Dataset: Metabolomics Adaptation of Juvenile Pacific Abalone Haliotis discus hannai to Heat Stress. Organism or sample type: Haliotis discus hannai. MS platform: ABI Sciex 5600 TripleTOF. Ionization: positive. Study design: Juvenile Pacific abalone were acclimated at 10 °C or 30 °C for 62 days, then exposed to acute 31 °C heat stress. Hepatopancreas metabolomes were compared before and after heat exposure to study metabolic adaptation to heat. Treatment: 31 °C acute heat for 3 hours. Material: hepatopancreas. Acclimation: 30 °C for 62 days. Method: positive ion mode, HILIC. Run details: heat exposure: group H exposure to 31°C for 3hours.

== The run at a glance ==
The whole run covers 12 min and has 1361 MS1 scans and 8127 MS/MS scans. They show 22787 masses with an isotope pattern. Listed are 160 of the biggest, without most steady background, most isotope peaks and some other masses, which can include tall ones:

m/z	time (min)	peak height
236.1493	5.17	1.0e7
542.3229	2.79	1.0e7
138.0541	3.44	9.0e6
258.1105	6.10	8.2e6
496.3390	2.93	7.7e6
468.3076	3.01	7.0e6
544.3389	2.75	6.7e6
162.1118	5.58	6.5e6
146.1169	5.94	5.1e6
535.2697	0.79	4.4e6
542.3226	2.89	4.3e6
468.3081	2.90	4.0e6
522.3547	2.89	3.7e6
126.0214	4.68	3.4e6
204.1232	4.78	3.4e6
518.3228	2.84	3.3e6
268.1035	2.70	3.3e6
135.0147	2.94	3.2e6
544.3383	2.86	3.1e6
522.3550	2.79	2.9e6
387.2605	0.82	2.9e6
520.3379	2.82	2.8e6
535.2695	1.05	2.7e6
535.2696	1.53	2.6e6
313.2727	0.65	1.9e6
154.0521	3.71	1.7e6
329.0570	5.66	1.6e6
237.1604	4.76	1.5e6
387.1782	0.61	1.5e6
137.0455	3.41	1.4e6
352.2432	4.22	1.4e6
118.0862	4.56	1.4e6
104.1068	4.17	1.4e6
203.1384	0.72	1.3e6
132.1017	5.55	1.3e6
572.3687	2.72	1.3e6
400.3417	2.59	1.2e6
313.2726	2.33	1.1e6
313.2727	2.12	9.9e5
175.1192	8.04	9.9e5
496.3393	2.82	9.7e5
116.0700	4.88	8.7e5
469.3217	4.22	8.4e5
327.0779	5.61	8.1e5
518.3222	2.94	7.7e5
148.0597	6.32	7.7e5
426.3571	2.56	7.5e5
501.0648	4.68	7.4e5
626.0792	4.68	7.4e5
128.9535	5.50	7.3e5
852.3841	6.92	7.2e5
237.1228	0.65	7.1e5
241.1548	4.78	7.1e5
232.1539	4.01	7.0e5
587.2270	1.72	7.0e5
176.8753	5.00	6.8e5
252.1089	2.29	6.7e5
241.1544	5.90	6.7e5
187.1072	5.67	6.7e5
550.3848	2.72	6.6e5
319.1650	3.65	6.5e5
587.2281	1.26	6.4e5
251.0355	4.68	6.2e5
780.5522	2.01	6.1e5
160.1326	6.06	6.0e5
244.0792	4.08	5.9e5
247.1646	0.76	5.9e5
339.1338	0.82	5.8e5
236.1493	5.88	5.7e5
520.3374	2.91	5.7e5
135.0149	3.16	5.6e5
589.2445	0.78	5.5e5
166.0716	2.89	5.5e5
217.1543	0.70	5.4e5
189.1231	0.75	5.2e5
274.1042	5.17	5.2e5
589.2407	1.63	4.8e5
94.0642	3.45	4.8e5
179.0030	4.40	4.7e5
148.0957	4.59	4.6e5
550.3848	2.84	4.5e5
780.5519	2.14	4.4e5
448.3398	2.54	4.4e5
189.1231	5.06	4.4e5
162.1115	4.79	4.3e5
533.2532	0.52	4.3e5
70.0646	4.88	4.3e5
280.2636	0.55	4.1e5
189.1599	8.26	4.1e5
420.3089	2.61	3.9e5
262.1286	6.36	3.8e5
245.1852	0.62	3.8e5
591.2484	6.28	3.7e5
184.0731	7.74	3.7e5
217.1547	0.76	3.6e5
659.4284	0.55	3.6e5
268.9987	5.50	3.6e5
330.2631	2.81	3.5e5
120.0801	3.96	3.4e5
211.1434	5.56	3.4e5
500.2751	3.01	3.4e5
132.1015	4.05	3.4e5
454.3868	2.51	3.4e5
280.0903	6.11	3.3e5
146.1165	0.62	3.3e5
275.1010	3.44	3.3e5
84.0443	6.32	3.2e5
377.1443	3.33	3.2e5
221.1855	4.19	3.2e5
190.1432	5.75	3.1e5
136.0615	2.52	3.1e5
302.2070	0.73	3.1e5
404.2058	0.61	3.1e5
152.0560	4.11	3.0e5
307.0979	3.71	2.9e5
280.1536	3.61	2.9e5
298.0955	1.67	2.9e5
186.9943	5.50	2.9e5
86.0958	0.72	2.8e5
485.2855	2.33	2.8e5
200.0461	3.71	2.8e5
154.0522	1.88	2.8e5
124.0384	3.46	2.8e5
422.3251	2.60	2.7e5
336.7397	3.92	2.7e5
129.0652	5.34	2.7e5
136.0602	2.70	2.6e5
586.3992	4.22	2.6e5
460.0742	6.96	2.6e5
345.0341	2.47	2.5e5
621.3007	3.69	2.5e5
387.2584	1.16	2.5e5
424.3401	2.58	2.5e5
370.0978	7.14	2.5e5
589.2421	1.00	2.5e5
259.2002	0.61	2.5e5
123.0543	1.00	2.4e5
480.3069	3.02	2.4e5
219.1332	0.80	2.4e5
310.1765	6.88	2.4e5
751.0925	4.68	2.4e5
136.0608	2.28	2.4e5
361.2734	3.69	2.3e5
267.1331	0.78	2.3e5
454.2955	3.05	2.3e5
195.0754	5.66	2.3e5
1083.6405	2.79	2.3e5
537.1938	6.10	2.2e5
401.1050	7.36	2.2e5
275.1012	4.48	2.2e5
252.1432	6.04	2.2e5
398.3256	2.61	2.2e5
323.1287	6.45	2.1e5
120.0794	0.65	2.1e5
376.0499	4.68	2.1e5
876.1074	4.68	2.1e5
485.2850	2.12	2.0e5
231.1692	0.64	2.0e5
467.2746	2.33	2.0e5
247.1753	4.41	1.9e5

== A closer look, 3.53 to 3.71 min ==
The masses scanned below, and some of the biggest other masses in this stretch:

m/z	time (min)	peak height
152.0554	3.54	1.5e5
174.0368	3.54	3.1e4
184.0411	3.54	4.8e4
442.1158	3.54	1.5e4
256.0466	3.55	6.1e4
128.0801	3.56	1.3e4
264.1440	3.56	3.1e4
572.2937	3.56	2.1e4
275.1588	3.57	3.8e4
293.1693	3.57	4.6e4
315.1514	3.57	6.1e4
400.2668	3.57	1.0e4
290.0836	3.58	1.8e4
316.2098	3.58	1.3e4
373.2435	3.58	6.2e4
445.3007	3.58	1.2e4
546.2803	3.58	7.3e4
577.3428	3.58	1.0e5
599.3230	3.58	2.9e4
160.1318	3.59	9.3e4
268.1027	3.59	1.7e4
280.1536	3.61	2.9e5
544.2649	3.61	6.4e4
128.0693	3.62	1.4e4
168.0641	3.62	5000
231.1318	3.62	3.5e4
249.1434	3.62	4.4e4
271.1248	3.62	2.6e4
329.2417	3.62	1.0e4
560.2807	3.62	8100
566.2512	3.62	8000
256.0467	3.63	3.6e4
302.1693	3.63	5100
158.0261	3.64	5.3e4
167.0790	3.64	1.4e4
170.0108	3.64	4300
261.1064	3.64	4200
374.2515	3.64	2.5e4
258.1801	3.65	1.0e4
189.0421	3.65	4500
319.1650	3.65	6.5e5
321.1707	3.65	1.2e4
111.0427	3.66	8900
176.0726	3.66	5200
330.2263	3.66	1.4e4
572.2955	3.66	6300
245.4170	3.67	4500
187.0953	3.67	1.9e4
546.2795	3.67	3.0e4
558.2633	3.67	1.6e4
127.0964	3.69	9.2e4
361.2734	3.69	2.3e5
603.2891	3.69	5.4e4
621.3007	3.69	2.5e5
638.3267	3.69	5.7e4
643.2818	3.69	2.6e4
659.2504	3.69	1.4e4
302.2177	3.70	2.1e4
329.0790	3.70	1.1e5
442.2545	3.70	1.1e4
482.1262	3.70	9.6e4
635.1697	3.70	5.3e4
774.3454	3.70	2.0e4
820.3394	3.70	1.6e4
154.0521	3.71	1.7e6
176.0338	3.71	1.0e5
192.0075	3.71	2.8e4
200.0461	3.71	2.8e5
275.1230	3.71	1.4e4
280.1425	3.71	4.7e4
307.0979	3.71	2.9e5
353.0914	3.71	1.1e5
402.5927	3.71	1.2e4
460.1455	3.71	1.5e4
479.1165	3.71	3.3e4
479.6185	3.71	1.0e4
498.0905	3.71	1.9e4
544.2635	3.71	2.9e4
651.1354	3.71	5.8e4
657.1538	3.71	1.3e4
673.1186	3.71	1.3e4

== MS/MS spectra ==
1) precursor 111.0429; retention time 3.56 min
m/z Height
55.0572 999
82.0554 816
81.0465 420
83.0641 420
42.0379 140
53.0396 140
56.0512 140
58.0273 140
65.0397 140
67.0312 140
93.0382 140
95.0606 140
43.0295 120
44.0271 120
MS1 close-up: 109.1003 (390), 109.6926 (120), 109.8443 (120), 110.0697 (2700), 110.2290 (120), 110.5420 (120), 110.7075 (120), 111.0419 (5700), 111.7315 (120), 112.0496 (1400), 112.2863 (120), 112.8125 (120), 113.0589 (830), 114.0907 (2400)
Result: Best ion formula, uncertain: C6H7O2+. This spectrum alone may not be enough to confirm it. Much of the strong signal is not assigned to this ion.

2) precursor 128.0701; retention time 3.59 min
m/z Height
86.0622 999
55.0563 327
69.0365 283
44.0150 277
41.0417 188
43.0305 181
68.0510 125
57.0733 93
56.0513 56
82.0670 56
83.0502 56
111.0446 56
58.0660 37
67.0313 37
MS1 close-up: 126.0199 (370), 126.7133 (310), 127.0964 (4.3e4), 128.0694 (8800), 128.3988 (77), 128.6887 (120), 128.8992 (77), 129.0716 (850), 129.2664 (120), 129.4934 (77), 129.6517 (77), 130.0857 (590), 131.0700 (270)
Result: Assigned product ions: 111.0446 C6H7O2+, 86.0622 C4H8NO+, 83.0502 C5H7O+, 82.0670 C5H8N+, 68.0510 C4H6N+, 56.0513 C3H6N+. C6H10NO2+; most likely C6H9NO2 as [M+H]+. No structure assigned. Much of the strong signal is not assigned to this ion.

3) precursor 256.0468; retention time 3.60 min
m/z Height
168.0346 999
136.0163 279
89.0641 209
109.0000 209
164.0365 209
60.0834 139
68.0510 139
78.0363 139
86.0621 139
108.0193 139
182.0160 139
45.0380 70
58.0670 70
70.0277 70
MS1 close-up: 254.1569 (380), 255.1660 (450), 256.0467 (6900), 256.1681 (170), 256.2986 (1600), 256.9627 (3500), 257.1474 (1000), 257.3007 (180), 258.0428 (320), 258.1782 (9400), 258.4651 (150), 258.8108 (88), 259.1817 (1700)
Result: Small ions: 86.0621 C4H8NO+, 70.0277 C3H4NO+, 68.0510 C4H6N+, 58.0670 C3H8N+.

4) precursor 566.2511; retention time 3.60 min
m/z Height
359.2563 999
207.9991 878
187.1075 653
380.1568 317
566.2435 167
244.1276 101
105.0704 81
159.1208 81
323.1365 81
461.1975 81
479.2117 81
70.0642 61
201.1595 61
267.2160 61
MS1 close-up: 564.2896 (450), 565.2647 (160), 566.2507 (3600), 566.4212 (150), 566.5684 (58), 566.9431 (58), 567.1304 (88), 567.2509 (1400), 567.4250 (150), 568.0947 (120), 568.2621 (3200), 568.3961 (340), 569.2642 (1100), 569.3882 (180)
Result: A weak lead: LPS 20:5, C26H42NO9P, [M+Na]+. This ion alone may not settle the call. Confidence 0.62.

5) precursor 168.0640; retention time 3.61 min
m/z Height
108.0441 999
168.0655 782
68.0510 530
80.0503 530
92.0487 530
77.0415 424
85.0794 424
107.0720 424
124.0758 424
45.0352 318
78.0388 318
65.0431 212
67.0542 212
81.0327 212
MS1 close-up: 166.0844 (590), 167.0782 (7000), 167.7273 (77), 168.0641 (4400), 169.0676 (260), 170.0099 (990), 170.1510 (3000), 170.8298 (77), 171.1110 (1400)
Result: Assigned ions: 124.0758 C7H10NO+, 108.0441 C6H6NO+, 92.0487 C6H6N+, 80.0503 C5H6N+, 68.0510 C4H6N+, 45.0352 C2H5O+. Best ion formula, uncertain: C8H10NO3+. Confidence 0.82.

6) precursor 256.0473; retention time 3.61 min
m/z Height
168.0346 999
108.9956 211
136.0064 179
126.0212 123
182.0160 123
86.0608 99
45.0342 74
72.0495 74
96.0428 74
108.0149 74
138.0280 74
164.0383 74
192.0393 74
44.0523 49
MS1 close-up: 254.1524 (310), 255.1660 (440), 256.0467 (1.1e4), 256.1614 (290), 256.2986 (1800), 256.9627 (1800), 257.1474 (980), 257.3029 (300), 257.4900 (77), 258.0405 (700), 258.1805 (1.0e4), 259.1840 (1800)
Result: Probably not a sample metabolite as such: calcium adduct ion, CaC9H14NO5+. Confidence 0.58.

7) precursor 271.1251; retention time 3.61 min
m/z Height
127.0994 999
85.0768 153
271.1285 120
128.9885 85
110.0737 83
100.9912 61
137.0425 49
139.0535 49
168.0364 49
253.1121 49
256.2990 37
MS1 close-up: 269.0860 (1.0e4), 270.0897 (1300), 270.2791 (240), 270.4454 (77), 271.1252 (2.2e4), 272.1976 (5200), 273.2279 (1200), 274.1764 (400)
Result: C10H20N2NaO5+; most likely C10H20N2O5 as [M+Na]+. No structure assigned. This ion alone may not settle the call. Confidence 0.87.

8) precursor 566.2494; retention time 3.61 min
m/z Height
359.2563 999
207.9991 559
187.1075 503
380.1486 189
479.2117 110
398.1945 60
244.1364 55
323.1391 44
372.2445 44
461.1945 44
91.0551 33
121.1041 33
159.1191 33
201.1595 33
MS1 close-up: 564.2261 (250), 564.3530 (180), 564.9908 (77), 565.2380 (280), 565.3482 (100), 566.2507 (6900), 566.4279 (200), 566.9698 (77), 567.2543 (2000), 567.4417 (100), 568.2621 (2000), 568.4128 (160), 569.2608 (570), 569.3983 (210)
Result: A weak lead: LPS 20:5, C26H42NO9P, [M+Na]+. This ion alone may not settle the call. Confidence 0.61.

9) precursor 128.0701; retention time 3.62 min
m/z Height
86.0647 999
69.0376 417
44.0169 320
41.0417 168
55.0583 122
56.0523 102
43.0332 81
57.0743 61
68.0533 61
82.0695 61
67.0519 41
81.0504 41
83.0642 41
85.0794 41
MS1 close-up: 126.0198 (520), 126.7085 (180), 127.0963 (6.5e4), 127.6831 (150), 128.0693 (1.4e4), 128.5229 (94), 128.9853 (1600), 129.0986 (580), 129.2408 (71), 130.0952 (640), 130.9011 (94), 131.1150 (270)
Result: Ion formula C6H10NO2+; adduct and structure open. Much of the strong signal is not assigned to this ion.

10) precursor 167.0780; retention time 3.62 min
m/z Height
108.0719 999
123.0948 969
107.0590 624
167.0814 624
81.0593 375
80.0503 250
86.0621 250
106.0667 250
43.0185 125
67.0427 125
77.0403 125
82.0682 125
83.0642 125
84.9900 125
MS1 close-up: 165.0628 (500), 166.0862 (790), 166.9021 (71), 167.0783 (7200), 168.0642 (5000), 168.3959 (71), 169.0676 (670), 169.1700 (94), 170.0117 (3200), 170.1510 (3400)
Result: Ion formula C6H12N2NaO2+; adduct and structure open. This ion alone may not settle the call. Much of the strong signal is not assigned to this ion.

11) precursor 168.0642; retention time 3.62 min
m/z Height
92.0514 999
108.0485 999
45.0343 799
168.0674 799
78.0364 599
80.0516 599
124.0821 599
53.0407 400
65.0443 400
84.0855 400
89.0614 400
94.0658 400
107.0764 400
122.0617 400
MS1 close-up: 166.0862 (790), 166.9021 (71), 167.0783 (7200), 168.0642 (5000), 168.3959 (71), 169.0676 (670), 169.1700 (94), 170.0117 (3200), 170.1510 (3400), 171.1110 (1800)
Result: Assigned product ions: 92.0514 C6H6N+, 80.0516 C5H6N+, 45.0343 C2H5O+. Best ion formula, uncertain: C8H10NO3+. Much of the strong signal is not assigned to this ion.

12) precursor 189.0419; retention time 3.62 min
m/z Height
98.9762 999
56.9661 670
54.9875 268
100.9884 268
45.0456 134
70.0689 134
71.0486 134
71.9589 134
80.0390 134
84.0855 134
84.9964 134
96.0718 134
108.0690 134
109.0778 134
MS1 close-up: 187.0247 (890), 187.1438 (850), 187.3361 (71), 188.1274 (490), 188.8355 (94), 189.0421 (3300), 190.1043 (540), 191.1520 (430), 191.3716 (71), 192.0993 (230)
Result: Neutral losses: HPO3 to 109.0778.

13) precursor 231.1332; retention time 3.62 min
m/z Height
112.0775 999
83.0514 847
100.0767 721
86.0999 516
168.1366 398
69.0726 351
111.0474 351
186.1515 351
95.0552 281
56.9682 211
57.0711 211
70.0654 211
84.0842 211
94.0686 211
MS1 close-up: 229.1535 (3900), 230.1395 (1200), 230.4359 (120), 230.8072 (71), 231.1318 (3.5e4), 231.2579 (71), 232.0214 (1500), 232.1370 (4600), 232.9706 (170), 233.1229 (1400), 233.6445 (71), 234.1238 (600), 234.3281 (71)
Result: Best ion formula, uncertain: C10H19N2O4+. Much of the strong signal is not assigned to this ion.

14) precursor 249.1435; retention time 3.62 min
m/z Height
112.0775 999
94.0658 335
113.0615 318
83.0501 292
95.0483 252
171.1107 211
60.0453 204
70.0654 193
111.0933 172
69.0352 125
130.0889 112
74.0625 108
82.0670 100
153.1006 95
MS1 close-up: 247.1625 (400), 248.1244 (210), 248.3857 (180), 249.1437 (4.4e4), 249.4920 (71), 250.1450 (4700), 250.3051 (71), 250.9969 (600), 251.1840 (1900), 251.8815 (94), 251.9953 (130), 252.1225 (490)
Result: Elutes with scan 7, and together they fit one molecule, C10H20N2O5, as [M+Na]+ there and [M+H]+ here. That would make the ion C10H21N2O5+.

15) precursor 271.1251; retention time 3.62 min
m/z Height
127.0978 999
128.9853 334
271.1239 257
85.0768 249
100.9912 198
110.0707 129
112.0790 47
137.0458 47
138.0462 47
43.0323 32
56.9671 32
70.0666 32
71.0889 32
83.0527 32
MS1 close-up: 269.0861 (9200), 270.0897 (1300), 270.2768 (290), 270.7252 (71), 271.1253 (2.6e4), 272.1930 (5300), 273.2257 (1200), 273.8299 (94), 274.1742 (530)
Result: Ion formula C10H20N2NaO5+; adduct and structure open. This ion alone may not settle the call.

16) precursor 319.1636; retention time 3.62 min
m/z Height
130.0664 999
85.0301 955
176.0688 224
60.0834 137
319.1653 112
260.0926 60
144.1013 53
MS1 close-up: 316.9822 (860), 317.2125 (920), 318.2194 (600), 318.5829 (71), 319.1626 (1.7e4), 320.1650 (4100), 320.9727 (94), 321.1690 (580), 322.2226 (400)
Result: Fragment formulas: 260.0926 C14H14NO4+, 130.0664 C9H8N+, 85.0301 C4H5O2+. Tentatively C[N+](C)(C)CC(CC(=O)[O-])OC(=O)Cc1c[nH]c2ccccc12 (C17H22N2O4, [M+H]+). Confidence 0.63. Class: Indoles and derivatives.
Chance of each structure for C17H22N2O4 [M+H]+:
C[N+](C)(C)CC(CC(=O)[O-])OC(=O)Cc1c[nH]c2ccccc12, p=0.63
none of these, p=0.37

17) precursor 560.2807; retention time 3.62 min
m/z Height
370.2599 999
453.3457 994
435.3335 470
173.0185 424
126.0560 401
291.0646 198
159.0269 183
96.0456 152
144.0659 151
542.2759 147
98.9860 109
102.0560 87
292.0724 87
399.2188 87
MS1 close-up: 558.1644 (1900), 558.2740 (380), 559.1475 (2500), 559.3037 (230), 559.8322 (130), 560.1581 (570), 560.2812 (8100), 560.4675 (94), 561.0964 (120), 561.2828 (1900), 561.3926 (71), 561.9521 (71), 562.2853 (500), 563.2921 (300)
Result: Neutral losses: H2O to 542.2759. Small ions: 102.0560 C4H8NO2+.

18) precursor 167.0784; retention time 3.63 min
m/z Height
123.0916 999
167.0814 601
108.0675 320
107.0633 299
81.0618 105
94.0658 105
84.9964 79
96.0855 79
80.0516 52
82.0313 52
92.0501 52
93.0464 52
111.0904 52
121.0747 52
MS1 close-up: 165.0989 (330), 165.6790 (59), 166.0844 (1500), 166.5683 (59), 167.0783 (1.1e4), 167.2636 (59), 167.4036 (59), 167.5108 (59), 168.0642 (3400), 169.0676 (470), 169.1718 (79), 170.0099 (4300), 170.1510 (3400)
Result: [M+Na]+ of C6H12N2O2, probably Adipamide, NC(=O)CCCCC(N)=O. This ion alone may not settle the call. Confidence 0.70.

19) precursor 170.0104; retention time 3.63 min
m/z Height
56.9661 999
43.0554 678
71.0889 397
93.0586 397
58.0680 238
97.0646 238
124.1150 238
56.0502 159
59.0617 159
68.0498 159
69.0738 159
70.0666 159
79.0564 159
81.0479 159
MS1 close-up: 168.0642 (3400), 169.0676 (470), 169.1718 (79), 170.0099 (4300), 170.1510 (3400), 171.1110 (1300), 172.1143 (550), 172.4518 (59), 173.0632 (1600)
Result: Unassigned.

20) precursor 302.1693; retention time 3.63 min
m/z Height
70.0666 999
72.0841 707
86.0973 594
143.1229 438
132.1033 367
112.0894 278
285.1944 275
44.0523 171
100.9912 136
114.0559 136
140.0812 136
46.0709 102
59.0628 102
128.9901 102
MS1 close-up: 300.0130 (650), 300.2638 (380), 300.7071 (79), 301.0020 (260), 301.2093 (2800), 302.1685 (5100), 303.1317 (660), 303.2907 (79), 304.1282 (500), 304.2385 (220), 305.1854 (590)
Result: Best ion formula, uncertain: C13H24N3O5+. This spectrum alone may not be enough to confirm it. Confidence 0.77.
Chance of each structure for C13H23N3O5 [M+H]+:
Pro-Val-Ser, CC(C)C(NC(=O)C1CCCN1)C(=O)NC(CO)C(=O)O, p=0.32
none of these, p=0.68

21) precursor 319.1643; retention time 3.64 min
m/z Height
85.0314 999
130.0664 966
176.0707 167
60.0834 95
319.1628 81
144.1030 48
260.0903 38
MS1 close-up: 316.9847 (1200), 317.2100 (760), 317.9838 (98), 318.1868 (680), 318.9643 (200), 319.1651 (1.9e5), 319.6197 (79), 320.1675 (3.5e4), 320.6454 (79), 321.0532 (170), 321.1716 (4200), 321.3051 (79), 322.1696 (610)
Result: Fragments: 176.0707 C10H10NO2+, 144.1030 C7H14NO2+, 130.0664 C9H8N+. Ion formula C17H23N2O4+; adduct and structure open. Confidence 0.92. Class: Indoles and derivatives.

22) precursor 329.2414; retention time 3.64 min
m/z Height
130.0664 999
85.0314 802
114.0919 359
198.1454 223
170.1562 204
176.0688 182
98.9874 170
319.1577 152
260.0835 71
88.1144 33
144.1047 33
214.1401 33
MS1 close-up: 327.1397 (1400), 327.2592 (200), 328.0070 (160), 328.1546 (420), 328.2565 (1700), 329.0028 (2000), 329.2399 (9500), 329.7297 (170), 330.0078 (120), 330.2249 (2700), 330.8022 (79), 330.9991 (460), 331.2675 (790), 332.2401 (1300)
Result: Best ion formula, uncertain: C17H33N2O4+. This spectrum alone may not be enough to confirm it. Confidence 0.80.

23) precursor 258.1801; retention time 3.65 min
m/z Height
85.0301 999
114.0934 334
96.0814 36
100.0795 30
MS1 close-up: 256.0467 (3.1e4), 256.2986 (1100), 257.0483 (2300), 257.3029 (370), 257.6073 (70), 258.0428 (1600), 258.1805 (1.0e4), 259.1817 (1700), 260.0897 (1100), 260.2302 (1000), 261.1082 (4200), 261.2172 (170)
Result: C12H24N3O3+; most likely C12H23N3O3 as [M+H]+. No structure assigned. Confidence 0.76.

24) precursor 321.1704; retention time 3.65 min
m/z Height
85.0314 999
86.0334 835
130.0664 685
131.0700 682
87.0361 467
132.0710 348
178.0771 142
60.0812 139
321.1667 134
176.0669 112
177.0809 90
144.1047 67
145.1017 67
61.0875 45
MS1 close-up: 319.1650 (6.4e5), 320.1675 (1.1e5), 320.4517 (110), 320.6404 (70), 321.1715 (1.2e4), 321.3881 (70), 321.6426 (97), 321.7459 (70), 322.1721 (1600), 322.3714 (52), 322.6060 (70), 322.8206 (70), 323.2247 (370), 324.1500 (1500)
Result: Best ion formula, uncertain: C17H23N2O4+. The selected precursor is its M+2 isotope peak.

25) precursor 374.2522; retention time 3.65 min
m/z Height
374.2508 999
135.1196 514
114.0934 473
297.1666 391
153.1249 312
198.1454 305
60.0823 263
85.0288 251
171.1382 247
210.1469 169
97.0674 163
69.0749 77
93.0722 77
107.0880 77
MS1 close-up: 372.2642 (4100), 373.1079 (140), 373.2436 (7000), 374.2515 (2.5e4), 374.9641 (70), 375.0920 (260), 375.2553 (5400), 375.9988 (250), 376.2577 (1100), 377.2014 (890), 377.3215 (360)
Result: Peaks explained: 114.0934 C6H12NO+, 85.0288 C4H5O2+, 60.0823 C3H10N+. Fragments are those of a acylcarnitine. Mass fits CAR 12:1;O2, C19H35NO6, as [M+H]+.

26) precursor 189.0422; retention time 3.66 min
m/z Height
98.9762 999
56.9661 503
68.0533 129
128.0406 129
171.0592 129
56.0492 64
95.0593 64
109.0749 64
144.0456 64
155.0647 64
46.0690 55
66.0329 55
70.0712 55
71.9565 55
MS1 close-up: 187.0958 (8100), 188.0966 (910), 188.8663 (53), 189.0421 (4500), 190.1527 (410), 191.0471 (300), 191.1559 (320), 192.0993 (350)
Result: Small ions: 56.0492 C3H6N+.

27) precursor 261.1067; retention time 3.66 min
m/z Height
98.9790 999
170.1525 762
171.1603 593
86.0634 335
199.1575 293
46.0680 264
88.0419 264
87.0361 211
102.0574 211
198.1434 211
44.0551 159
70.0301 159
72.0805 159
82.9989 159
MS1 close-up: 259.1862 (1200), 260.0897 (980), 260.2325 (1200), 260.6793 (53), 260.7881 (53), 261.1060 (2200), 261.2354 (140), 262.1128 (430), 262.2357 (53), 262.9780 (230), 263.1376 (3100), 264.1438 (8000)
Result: Small ions: 102.0574 C4H8NO2+, 72.0805 C4H10N+, 70.0301 C3H4NO+.

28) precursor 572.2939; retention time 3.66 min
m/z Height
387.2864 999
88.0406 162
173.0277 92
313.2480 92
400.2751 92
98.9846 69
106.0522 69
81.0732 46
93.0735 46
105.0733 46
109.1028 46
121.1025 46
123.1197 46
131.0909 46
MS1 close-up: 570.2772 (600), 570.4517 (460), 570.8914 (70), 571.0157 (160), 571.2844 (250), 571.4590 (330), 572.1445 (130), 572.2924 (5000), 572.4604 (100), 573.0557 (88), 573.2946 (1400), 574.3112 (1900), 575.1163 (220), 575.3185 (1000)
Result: Assigned ions: 400.2751 C21H38NO6+, 106.0522 C3H8NO3+, 98.9846 H4O4P+, 88.0406 C3H6NO2+. A weak lead: LPS 22:5, C28H46NO9P, [M+H]+. Confidence 0.65.

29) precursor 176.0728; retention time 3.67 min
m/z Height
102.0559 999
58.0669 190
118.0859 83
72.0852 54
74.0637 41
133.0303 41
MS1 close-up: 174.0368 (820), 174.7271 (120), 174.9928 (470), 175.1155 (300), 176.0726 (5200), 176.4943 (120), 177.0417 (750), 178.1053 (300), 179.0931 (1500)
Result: Tentative formulas, best first: C7H14NO2S+ 0.80. Top candidate: [M+H]+ of C7H13NO2S. Assuming C7H14NO2S+: fragments: 118.0859 C5H12NO2+, 102.0559 C4H8NO2+, 58.0669 C3H8N+.

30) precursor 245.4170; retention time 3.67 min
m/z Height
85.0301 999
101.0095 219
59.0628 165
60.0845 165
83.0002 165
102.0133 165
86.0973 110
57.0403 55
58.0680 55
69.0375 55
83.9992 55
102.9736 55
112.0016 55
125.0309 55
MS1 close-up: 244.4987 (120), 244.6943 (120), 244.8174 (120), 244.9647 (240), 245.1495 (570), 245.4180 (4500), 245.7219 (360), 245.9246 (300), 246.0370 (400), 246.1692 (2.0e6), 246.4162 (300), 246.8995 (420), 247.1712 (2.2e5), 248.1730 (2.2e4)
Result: Unknown.

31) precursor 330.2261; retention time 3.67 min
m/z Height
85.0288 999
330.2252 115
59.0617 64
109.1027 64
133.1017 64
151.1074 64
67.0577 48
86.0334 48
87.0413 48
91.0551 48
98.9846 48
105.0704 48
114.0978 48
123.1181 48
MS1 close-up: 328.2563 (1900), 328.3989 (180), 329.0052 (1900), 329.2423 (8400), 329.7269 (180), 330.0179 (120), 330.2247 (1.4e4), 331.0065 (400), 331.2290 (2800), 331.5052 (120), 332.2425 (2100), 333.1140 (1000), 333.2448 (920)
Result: Peaks explained: 133.1017 C10H13+, 123.1181 C9H15+, 109.1027 C8H13+, 105.0704 C8H9+, 91.0551 C7H7+, 85.0288 C4H5O2+. [M+H]+ of CAR 10:1;O, C17H31NO5 (rule-based lipid annotation). The places of the oxygens and of any double bond are not determined.

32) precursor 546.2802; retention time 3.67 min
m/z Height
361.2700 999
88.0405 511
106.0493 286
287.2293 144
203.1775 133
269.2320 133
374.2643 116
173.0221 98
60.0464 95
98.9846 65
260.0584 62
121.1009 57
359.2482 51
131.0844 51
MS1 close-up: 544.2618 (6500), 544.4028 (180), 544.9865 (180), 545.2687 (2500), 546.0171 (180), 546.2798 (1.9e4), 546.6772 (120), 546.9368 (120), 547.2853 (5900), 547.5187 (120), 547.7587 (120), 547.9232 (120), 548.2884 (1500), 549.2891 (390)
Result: Assigned ions: 260.0584 C13H10NO5+, 173.0221 C3H10O6P+, 106.0493 C3H8NO3+, 98.9846 H4O4P+, 88.0405 C3H6NO2+, 60.0464 C2H6NO+. A weak lead: LPS 20:4, C26H44NO9P, [M+H]+. Confidence 0.56.

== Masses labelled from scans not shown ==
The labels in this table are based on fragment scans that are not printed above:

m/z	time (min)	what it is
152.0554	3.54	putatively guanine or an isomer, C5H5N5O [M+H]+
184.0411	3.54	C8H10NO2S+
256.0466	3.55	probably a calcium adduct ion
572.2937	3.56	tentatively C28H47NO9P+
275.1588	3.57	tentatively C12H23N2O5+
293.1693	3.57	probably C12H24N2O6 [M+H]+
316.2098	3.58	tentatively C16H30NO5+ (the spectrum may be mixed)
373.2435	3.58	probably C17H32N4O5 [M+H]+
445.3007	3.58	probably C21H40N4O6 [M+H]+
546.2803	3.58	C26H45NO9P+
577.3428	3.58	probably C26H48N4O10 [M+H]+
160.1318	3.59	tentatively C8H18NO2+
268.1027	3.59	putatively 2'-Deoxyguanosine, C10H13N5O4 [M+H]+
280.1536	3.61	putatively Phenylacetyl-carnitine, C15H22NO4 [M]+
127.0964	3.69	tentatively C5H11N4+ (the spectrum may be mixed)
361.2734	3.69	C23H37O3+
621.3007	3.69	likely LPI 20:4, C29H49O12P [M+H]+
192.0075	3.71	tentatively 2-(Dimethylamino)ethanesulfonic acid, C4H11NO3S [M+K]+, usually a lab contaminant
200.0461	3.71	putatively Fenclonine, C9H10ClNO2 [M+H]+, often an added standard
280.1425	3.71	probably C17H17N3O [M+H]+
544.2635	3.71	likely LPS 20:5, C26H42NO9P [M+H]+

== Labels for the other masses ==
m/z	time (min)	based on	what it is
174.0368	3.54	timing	probably [M+Na]+ of the molecule that gives 152.0554 (putatively guanine or an isomer)
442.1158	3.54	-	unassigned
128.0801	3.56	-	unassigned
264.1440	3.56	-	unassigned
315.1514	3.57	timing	probably [M+Na]+ of the molecule that gives 293.1693 (C12H24N2O6)
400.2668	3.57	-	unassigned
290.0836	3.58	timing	probably [M+Na]+ of the molecule that gives 268.1027 (putatively 2'-Deoxyguanosine)
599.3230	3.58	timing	probably [M+Na]+ of the molecule that gives 577.3428 (C26H48N4O10)
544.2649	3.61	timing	probably [M+H]+ of the molecule that gives 566.2512 (tentatively LPS 20:5)
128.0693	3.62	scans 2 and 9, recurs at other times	probably C6H9NO2 [M+H]+ (the spectrum may be mixed) (perhaps background, or a peak's tail)
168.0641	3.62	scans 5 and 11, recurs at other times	tentatively C8H10NO3+ (perhaps background, or a peak's tail)
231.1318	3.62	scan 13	tentatively C10H19N2O4+ (the spectrum may be mixed)
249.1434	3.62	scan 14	probably C10H20N2O5 [M+H]+
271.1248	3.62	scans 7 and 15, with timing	probably [M+Na]+ of the molecule that gives 249.1434 (C10H20N2O5)
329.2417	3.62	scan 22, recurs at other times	tentatively C17H33N2O4+ (perhaps background, or a peak's tail)
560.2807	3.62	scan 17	unassigned
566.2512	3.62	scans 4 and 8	tentatively LPS 20:5, C26H42NO9P [M+Na]+
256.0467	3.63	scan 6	probably a calcium adduct ion
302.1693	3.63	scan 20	tentatively C13H24N3O5+
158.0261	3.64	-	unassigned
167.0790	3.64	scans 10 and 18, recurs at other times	likely Adipamide, C6H12N2O2 [M+Na]+ (perhaps background, or a peak's tail)
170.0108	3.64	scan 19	unassigned
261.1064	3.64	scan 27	unassigned
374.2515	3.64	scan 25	CAR 12:1;O2, C19H35NO6 [M+H]+
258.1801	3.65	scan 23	probably C12H23N3O3 [M+H]+
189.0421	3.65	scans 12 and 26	unassigned
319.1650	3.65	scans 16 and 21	tentatively C[N+](C)(C)CC(CC(=O)[O-])OC(=O)Cc1c[nH]c2ccccc12, C17H22N2O4 [M+H]+
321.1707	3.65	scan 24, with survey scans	probably an isotope peak of 319.1650
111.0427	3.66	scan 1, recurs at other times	tentatively C6H7O2+ (the spectrum may be mixed) (perhaps background, or a peak's tail)
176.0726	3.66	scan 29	unassigned
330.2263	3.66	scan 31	CAR 10:1;O, C17H31NO5 [M+H]+
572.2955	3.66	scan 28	tentatively LPS 22:5, C28H46NO9P [M+H]+
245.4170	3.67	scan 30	unassigned
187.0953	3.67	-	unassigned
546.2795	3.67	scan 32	tentatively LPS 20:4, C26H44NO9P [M+H]+
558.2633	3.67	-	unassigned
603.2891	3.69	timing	probably [M+H-H2O]+ of the molecule that gives 621.3007 (likely LPI 20:4)
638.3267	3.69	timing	probably [M+NH4]+ of the molecule that gives 621.3007 (likely LPI 20:4)
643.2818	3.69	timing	probably [M+Na]+ of the molecule that gives 621.3007 (likely LPI 20:4)
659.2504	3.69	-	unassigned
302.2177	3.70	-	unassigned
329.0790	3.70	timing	probably [2M+Na]+ of the molecule that gives 192.0075 (tentatively 2-(Dimethylamino)ethanesulfonic acid), usually a lab contaminant
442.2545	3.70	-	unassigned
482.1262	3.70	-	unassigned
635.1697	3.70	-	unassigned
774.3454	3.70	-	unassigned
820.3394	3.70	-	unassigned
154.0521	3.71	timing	probably [M+H]+ of the molecule that gives 192.0075 (tentatively 2-(Dimethylamino)ethanesulfonic acid), usually a lab contaminant
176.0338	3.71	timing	probably [M+Na]+ of the molecule that gives 192.0075 (tentatively 2-(Dimethylamino)ethanesulfonic acid), usually a lab contaminant
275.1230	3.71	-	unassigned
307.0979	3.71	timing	probably [2M+H]+ of the molecule that gives 192.0075 (tentatively 2-(Dimethylamino)ethanesulfonic acid), usually a lab contaminant
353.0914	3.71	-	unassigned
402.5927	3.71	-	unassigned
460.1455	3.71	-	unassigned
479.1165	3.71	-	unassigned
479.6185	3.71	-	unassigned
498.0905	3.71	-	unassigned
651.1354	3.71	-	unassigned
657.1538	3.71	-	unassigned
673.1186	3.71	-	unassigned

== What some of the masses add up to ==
- At 3.54 min, 2 masses probably come from one molecule, putatively guanine or an isomer (C5H5N5O): 152.0554 [M+H]+ and 174.0368 [M+Na]+.
- At 3.57 min, 2 masses probably come from one molecule, C12H24N2O6: 293.1693 [M+H]+ and 315.1514 [M+Na]+.
- At 3.58 min, 2 masses probably come from one molecule, C26H48N4O10: 577.3428 [M+H]+ and 599.3230 [M+Na]+.
- At 3.59 min, 2 masses probably come from one molecule, putatively 2'-Deoxyguanosine (C10H13N5O4): 268.1027 [M+H]+ and 290.0836 [M+Na]+.
- At 3.62 min, 2 masses probably come from one molecule, tentatively LPS 20:5 (C26H42NO9P): 566.2512 [M+Na]+ and 544.2649 [M+H]+.
- At 3.62 min, 2 masses probably come from one molecule, C10H20N2O5: 249.1434 [M+H]+ and 271.1248 [M+Na]+.
- At 3.69 min, 4 masses probably come from one molecule, likely LPI 20:4 (C29H49O12P): 621.3007 [M+H]+, 643.2818 [M+Na]+, 638.3267 [M+NH4]+ and 603.2891 [M+H-H2O]+.
- At 3.71 min, 5 masses probably come from one molecule, tentatively 2-(Dimethylamino)ethanesulfonic acid (C4H11NO3S), usually a lab contaminant: 192.0075 [M+K]+, 154.0521 [M+H]+, 176.0338 [M+Na]+, 307.0979 [2M+H]+ and 329.0790 [2M+Na]+.